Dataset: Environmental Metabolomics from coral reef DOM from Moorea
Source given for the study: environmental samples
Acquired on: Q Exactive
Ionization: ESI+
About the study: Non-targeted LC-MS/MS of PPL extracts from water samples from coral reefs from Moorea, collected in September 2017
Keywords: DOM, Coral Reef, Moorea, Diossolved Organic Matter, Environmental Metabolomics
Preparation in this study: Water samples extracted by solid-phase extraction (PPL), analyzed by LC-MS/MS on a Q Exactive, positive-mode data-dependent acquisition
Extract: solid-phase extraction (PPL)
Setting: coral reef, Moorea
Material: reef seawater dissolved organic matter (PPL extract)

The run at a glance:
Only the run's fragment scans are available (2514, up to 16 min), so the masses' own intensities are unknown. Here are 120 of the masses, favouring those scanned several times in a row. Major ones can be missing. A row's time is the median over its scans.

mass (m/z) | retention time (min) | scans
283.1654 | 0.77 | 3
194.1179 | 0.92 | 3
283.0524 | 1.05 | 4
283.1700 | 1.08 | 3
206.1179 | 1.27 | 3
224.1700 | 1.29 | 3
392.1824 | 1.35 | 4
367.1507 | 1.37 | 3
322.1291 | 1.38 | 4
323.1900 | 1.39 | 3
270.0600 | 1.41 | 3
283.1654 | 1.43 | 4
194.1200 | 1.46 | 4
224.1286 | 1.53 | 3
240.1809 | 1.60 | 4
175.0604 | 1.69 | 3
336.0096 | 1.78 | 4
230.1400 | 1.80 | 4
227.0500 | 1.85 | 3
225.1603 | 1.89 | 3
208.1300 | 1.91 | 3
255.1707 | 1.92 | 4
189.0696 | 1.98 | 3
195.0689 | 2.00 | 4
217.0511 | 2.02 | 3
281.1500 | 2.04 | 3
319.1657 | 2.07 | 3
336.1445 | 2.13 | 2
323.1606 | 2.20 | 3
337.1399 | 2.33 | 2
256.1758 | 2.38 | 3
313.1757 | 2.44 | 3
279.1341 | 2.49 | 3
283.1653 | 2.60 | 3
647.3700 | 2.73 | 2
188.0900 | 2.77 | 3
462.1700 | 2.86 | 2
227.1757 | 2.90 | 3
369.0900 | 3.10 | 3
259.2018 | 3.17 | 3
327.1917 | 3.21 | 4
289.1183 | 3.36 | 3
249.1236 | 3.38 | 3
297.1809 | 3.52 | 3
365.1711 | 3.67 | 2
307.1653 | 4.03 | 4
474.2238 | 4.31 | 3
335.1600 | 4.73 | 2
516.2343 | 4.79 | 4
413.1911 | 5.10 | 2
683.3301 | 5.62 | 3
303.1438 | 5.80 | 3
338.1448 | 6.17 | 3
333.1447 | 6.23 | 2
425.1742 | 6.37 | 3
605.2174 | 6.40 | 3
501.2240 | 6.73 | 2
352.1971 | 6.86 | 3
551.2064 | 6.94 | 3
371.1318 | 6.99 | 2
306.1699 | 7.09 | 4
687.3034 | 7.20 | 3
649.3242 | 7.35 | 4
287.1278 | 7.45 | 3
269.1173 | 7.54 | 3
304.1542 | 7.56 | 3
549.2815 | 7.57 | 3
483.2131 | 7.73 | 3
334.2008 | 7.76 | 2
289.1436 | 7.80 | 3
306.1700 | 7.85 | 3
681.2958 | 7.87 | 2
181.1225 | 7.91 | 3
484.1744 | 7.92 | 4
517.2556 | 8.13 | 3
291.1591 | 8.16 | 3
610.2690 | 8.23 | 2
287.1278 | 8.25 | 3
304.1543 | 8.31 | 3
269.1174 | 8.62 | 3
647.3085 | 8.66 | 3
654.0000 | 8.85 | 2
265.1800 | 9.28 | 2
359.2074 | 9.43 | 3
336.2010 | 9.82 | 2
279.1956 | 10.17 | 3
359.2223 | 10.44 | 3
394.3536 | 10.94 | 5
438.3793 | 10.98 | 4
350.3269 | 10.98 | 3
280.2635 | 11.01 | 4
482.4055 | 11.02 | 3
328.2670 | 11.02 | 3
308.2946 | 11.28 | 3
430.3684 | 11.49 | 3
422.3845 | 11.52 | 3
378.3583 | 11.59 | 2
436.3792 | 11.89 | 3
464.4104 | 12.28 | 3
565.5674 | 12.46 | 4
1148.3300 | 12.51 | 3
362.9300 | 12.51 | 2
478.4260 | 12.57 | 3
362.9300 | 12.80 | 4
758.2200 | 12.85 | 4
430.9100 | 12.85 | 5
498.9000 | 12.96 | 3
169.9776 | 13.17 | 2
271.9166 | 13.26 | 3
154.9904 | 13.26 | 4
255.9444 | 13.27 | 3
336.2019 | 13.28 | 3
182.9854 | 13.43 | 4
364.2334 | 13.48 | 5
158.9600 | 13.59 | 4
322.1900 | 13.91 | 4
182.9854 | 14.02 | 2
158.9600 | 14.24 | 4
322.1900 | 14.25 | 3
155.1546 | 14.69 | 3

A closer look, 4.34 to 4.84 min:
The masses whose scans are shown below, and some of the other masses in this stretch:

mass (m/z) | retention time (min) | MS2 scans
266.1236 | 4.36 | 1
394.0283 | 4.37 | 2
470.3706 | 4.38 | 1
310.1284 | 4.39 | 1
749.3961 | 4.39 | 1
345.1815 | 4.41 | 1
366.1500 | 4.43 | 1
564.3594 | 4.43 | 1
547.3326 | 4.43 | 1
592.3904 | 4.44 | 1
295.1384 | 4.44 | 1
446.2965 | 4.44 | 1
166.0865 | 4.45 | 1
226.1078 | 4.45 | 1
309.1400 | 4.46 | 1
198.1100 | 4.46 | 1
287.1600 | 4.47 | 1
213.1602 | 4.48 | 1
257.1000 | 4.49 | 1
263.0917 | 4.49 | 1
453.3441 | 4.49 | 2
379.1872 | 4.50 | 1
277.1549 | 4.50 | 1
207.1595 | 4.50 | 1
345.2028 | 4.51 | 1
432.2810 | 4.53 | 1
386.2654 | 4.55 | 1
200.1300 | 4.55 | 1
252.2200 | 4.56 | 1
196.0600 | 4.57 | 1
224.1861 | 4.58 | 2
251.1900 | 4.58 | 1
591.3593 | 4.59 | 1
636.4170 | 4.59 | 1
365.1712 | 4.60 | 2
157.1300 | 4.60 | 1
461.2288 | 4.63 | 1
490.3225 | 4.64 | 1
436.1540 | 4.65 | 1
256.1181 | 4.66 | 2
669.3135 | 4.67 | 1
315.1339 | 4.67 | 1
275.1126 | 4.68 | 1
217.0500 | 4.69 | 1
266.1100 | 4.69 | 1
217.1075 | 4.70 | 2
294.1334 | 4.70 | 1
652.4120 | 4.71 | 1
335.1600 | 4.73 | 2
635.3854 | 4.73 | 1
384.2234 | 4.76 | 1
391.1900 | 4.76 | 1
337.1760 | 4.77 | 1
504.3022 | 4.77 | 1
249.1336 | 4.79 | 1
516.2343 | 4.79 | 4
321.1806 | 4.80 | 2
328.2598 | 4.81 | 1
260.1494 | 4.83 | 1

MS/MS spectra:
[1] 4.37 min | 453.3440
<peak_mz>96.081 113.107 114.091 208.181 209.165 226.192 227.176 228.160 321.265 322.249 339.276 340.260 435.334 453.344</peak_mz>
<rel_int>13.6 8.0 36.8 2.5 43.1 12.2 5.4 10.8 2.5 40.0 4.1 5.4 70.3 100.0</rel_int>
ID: Assigned ions: 435.334 C24H43N4O3+, 322.249 C18H32N3O2+, 226.192 C12H24N3O+, 209.165 C12H21N2O+, 114.091 C6H12NO+, 96.081 C6H10N+. Ion formula C24H45N4O4+; adduct and structure open. (p = 0.99) Class: Lactams.

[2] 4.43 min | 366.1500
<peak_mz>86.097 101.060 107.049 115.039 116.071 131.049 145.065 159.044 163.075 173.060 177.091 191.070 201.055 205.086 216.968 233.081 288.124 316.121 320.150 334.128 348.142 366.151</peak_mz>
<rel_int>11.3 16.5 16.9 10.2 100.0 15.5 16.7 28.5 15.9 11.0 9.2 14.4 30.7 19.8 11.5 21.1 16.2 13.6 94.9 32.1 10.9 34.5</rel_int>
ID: Fragments with one fitting formula: 116.071 C5H10NO2+, 115.039 C5H7O3+, 107.049 C7H7O+, 101.060 C5H9O2+, 86.097 C5H12N+. No confident formula. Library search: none.

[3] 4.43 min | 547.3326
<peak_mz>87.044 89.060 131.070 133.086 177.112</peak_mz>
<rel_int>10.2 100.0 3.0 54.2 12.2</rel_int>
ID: Assigned product ions: 177.112 C8H17O4+, 133.086 C6H13O3+, 89.060 C4H9O2+. Likely dodecaethylene glycol, OCCOCCOCCOCCOCCOCCOCCOCCOCCOCCOCCOCCO (C24H50O13, [M+H]+). (p = 0.84). Class: Organooxygen compounds.
Chance of each structure for C24H50O13 [M+H]+:
- dodecaethylene glycol, OCCOCCOCCOCCOCCOCCOCCOCCOCCOCCOCCOCCO, p=0.84
- none of these, p=0.16

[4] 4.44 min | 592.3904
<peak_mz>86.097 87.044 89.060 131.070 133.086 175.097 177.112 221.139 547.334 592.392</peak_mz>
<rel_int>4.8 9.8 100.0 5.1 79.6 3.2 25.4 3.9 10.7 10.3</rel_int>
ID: Neutral losses: C2H7N to 547.334. Fragment formulas: 133.086 C6H13O3+, 89.060 C4H9O2+. Ion C26H58NO13+, likely [M+NH4]+ of C26H54O13; structure open. (p = 0.77). Class: Organooxygen compounds.
Chance of each structure for C26H54O13 [M+NH4]+:
- CCOCCOCCOCCOCCOCCOCCOCCOCCOCCOCCOCCOCCO, p=0.43
- OCCOCCOCCOCCOCCOCCCCOCCOCCOCCOCCOCCOCCO, p=0.05
- none of these, p=0.52

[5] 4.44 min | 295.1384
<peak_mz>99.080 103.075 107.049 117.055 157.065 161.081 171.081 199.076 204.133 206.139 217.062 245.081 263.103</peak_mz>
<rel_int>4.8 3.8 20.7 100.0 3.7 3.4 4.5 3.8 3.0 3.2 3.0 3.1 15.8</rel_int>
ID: Ion C12H23O8+, likely [M+H]+ of C12H22O8; structure open. A better scan would help confirm this. (p = 0.78).
Chance of each structure for C12H22O8 [M+H]+:
- COC(=O)COCCOCCOCCOCC(=O)OC, p=0.15
- O=C(O)CCOCCOCCOCCOCCC(=O)O, p=0.05
- none of these, p=0.80

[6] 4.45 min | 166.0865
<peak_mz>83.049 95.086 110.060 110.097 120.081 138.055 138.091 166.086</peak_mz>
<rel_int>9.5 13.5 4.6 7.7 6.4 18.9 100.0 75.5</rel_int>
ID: Fragment formulas: 138.091 C8H12NO+, 138.055 C7H8NO2+, 95.086 C7H11+, 83.049 C5H7O+. Ion formula C9H12NO2+; adduct and structure open. (p = 0.98)

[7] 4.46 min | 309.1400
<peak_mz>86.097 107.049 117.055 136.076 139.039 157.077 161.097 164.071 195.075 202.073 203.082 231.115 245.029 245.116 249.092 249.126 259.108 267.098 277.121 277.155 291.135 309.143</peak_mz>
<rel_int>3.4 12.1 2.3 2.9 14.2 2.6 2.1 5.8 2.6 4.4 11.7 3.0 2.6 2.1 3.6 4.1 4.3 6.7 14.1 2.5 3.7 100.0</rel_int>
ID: Fragments with one fitting formula: 157.077 C10H9N2+, 136.076 C8H10NO+, 107.049 C7H7O+, 86.097 C5H12N+. Often a marker: 136.076 (tyrosine immonium), 86.097 (leucine or isoleucine immonium); isomers are possible. No confident formula. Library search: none.

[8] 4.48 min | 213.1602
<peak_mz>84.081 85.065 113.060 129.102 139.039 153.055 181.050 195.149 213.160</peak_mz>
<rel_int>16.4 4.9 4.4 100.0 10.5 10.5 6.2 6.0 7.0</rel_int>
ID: Ion C11H21N2O2+, likely [M+H]+ of C11H20N2O2; structure open. (p = 0.93) Class: Carboxylic acids and derivatives.

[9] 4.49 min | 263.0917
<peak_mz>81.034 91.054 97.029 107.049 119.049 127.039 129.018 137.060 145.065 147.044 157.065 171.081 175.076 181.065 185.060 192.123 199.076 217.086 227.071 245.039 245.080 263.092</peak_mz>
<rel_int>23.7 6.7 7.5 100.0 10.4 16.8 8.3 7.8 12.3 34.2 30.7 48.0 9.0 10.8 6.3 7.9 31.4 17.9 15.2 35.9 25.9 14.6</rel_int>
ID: Assigned ions: 171.081 C12H11O+, 147.044 C9H7O2+, 107.049 C7H7O+. Ion formula C14H15O5+; adduct and structure open. (p = 1.00)

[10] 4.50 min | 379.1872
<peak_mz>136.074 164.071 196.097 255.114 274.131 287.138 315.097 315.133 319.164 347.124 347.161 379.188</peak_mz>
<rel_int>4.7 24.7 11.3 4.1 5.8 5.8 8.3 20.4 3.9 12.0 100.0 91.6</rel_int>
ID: Neutral losses: CH4O to 347.161. Ion C19H27N2O6+, likely [M+H]+ of C19H26N2O6; structure open. A better scan would help confirm this. (p = 0.80)

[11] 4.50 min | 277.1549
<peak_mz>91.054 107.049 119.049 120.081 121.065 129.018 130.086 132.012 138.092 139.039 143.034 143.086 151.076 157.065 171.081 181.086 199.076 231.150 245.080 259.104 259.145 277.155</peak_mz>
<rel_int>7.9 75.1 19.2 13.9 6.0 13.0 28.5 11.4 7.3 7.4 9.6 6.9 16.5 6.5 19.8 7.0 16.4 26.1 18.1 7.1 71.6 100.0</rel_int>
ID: Assigned product ions: 259.145 C15H19N2O2+, 231.150 C14H19N2O+, 130.086 C6H12NO2+, 107.049 C7H7O+. Ion formula C15H21N2O3+; adduct and structure open. (p = 1.00)

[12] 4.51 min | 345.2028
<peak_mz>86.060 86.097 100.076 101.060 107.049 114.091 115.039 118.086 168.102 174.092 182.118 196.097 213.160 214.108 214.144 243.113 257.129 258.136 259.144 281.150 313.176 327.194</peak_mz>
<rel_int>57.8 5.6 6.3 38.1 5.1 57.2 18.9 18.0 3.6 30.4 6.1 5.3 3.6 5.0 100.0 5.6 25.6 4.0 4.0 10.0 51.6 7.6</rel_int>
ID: Ion formula C16H29N2O6+; adduct and structure open. (p = 0.99) Class: Carboxylic acids and derivatives.

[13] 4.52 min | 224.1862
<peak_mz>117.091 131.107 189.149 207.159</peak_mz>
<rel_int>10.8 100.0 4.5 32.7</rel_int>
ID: Ion C10H26NO4+, likely [M+NH4]+ of C10H22O4; structure open. (p = 0.99). Class: Organooxygen compounds.
Chance of each structure for C10H22O4 [M+NH4]+:
- COCC(C)OCC(C)OCC(C)O, p=0.08
- 3-[3-(3-methoxypropoxy)propoxy]propan-1-ol, COCCCOCCCOCCCO, p=0.07
- 1-[1-(2-methoxypropoxy)propan-2-yloxy]propan-2-ol, COC(C)COCC(C)OCC(C)O, p=0.07
- 1-[2-(2-methoxypropoxy)propoxy]propan-2-ol, COC(C)COC(C)COCC(C)O, p=0.03
- none of these, p=0.75

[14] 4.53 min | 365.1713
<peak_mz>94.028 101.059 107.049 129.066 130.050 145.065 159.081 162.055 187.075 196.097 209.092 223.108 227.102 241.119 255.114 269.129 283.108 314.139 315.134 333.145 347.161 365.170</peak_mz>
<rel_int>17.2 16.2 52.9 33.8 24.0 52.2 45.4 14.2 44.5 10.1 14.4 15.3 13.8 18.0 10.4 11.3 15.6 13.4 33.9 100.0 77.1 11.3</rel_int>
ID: Neutral losses: H2O to 347.161, CH4O to 333.145. Peaks explained: 347.161 C18H23N2O5+, 333.145 C17H21N2O5+. Ion C18H25N2O6+, likely [M+H]+ of C18H24N2O6; structure open. (p = 0.86)

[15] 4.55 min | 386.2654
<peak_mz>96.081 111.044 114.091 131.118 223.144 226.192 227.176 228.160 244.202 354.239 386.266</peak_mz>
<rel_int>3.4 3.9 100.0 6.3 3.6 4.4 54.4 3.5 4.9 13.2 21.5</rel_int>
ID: Assigned ions: 354.239 C18H32N3O4+, 227.176 C12H23N2O2+, 114.091 C6H12NO+. Ion C19H36N3O5+, likely [M+H]+ of C19H35N3O5; structure open. (p = 0.99) Class: Fatty Acyls.

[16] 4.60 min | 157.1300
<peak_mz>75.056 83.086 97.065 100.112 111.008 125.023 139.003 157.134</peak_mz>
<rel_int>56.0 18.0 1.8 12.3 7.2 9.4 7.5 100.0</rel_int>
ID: No confident formula. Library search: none.

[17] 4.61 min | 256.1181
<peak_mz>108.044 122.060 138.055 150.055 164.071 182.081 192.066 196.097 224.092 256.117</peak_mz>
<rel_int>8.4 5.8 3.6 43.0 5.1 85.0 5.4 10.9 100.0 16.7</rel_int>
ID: Ion formula C12H18NO5+; adduct and structure open. (p = 1.00)

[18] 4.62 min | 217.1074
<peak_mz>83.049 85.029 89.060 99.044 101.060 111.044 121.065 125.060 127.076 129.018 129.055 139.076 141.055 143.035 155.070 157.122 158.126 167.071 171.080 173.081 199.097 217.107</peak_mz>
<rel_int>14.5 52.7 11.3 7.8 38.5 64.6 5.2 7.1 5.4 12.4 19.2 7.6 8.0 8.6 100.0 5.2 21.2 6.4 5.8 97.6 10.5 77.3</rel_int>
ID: Fragments: 173.081 C8H13O4+, 155.070 C8H11O3+, 129.055 C6H9O3+, 111.044 C6H7O2+, 101.060 C5H9O2+, 85.029 C4H5O2+. Best ion formula, uncertain: C10H17O5+. (p = 0.81)

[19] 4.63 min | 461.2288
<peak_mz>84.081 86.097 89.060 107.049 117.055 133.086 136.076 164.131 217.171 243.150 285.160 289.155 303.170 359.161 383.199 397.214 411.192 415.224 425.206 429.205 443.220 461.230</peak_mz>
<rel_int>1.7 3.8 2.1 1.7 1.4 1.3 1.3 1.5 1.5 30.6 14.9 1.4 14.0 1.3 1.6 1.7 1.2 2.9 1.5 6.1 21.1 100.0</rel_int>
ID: Assigned ions: 443.220 C24H31N2O6+, 285.160 C17H21N2O2+, 243.150 C15H19N2O+. Best ion formula, uncertain: C24H33N2O7+. (p = 0.57)

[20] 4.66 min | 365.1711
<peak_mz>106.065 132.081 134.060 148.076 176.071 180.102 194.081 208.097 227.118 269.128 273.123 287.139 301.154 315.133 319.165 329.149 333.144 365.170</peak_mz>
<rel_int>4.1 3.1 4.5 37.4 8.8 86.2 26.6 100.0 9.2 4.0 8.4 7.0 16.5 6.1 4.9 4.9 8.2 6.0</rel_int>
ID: Assigned product ions: 301.154 C17H21N2O3+, 227.118 C14H15N2O+, 208.097 C11H14NO3+, 194.081 C10H12NO3+, 180.102 C10H14NO2+, 148.076 C9H10NO+. Ion formula C18H25N2O6+; adduct and structure open. (p = 0.99)

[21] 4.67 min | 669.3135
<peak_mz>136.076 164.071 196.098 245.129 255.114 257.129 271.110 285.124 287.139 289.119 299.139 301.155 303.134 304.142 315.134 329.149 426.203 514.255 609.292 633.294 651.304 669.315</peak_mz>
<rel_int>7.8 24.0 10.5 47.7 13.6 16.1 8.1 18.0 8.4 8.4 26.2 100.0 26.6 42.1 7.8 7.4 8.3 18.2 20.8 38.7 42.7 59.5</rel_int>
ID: Neutral losses: H2O to 651.304, 2 H2O to 633.294, C2H4O2 to 609.292. Ranked ion formulas (unconfirmed): C37H44F3N2O6+, score 0.74; C34H45N4O10+, score 0.23. The first would be C37H43F3N2O6 as [M+H]+. Assuming C37H44F3N2O6+: assigned product ions: 651.304 C37H42F3N2O5+, 633.294 C37H40F3N2O4+, 303.134 C16H19N2O4+, 301.155 C17H21N2O3+, 299.139 C17H19N2O3+, 245.129 C14H17N2O2+. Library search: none.

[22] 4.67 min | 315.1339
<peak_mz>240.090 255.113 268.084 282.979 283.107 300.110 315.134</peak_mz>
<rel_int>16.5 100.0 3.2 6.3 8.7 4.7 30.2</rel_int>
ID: Ion formula C17H19N2O4+; adduct and structure open. (p = 1.00)

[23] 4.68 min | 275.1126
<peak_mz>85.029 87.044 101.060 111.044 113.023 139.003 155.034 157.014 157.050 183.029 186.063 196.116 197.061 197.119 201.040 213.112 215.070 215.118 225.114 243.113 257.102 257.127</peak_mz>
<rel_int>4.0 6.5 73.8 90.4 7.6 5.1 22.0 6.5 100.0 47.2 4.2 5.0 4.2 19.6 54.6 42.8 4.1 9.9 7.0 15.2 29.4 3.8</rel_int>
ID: Assigned product ions: 201.040 C8H9O6+, 157.050 C7H9O4+, 111.044 C6H7O2+, 101.060 C5H9O2+. Ion C12H19O7+, likely [M+H]+ of C12H18O7; structure open. (p = 0.84)

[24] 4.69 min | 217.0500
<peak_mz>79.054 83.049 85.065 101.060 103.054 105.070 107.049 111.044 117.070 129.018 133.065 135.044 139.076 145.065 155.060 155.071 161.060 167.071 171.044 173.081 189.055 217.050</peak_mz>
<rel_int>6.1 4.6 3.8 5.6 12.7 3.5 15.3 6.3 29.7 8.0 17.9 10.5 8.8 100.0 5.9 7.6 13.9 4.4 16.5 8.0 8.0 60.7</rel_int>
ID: Ion formula C12H9O4+; adduct and structure open. (p = 0.99)

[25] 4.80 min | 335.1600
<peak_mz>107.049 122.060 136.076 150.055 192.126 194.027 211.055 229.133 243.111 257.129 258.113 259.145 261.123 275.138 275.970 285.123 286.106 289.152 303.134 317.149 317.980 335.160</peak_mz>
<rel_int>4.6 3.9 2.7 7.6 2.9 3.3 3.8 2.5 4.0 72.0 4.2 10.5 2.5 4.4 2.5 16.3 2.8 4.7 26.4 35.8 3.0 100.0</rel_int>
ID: Ion C17H23N2O5+, likely [M+H]+ of C17H22N2O5; structure open. (p = 0.92)

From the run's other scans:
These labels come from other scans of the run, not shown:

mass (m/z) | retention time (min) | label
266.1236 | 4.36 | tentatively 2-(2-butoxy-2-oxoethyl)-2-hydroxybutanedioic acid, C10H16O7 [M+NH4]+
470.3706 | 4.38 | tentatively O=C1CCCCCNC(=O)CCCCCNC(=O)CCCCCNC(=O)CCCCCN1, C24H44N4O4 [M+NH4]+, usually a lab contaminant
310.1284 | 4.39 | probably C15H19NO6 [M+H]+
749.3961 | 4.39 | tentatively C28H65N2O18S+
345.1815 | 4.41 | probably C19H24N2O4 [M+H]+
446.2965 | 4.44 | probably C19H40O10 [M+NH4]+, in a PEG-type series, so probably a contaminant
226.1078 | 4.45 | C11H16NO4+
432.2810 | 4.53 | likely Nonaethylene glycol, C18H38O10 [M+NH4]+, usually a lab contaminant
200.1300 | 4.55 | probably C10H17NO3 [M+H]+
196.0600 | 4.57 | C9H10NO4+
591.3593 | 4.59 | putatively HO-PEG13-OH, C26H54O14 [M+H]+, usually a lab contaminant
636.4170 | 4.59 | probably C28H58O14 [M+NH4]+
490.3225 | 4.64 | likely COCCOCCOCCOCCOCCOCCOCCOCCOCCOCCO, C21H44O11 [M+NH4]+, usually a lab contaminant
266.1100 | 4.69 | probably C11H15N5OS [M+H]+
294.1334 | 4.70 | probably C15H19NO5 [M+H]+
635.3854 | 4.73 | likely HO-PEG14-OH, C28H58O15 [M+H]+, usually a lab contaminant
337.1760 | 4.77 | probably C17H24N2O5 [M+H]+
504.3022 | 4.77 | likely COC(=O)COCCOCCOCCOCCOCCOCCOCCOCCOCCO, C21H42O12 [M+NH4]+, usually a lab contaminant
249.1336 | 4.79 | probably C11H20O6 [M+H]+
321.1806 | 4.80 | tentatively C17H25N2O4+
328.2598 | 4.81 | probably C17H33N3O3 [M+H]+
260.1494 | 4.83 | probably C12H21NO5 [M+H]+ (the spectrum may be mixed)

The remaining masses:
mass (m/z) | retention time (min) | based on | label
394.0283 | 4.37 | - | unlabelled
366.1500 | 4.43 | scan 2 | unlabelled
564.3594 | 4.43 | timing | probably [M+NH4]+ of the molecule that gives 547.3326 (likely dodecaethylene glycol), usually a lab contaminant
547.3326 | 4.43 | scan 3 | likely dodecaethylene glycol, C24H50O13 [M+H]+, usually a lab contaminant
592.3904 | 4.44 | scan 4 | probably C26H54O13 [M+NH4]+
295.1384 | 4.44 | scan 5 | probably C12H22O8 [M+H]+
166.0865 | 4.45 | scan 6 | C9H12NO2+
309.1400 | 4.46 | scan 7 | unlabelled
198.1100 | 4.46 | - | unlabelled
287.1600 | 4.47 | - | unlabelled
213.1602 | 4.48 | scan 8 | probably C11H20N2O2 [M+H]+
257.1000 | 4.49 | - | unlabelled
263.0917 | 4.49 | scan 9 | C14H15O5+
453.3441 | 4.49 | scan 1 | C24H45N4O4+
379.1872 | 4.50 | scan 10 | probably C19H26N2O6 [M+H]+
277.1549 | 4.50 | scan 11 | C15H21N2O3+
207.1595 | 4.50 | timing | probably [M+H]+ of the molecule that gives 224.1861 (C10H22O4)
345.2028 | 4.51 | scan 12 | C16H29N2O6+
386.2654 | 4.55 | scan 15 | probably C19H35N3O5 [M+H]+
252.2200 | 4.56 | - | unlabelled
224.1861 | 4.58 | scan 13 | probably C10H22O4 [M+NH4]+
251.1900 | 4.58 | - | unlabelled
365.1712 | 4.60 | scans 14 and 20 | probably C18H24N2O6 [M+H]+
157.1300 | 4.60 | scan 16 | unlabelled
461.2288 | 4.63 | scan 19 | tentatively C24H33N2O7+
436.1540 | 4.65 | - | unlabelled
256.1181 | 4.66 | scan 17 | C12H18NO5+
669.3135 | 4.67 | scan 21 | unlabelled
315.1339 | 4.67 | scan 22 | C17H19N2O4+
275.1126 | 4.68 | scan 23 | probably C12H18O7 [M+H]+
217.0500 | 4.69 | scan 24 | C12H9O4+
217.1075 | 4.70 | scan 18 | tentatively C10H17O5+
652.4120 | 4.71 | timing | probably [M+NH4]+ of the molecule that gives 635.3854 (likely HO-PEG14-OH), usually a lab contaminant
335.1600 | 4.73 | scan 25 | probably C17H22N2O5 [M+H]+
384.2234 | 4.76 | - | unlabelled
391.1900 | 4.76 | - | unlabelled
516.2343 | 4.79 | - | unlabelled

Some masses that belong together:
- At 4.43 min, 2 masses probably come from one molecule, likely dodecaethylene glycol (C24H50O13), usually a lab contaminant: 547.3326 [M+H]+ and 564.3594 [M+NH4]+.
- At 4.58 min, 2 masses probably come from one molecule, C10H22O4: 224.1861 [M+NH4]+ and 207.1595 [M+H]+.
- At 4.73 min, 2 masses probably come from one molecule, likely HO-PEG14-OH (C28H58O15), usually a lab contaminant: 635.3854 [M+H]+ and 652.4120 [M+NH4]+.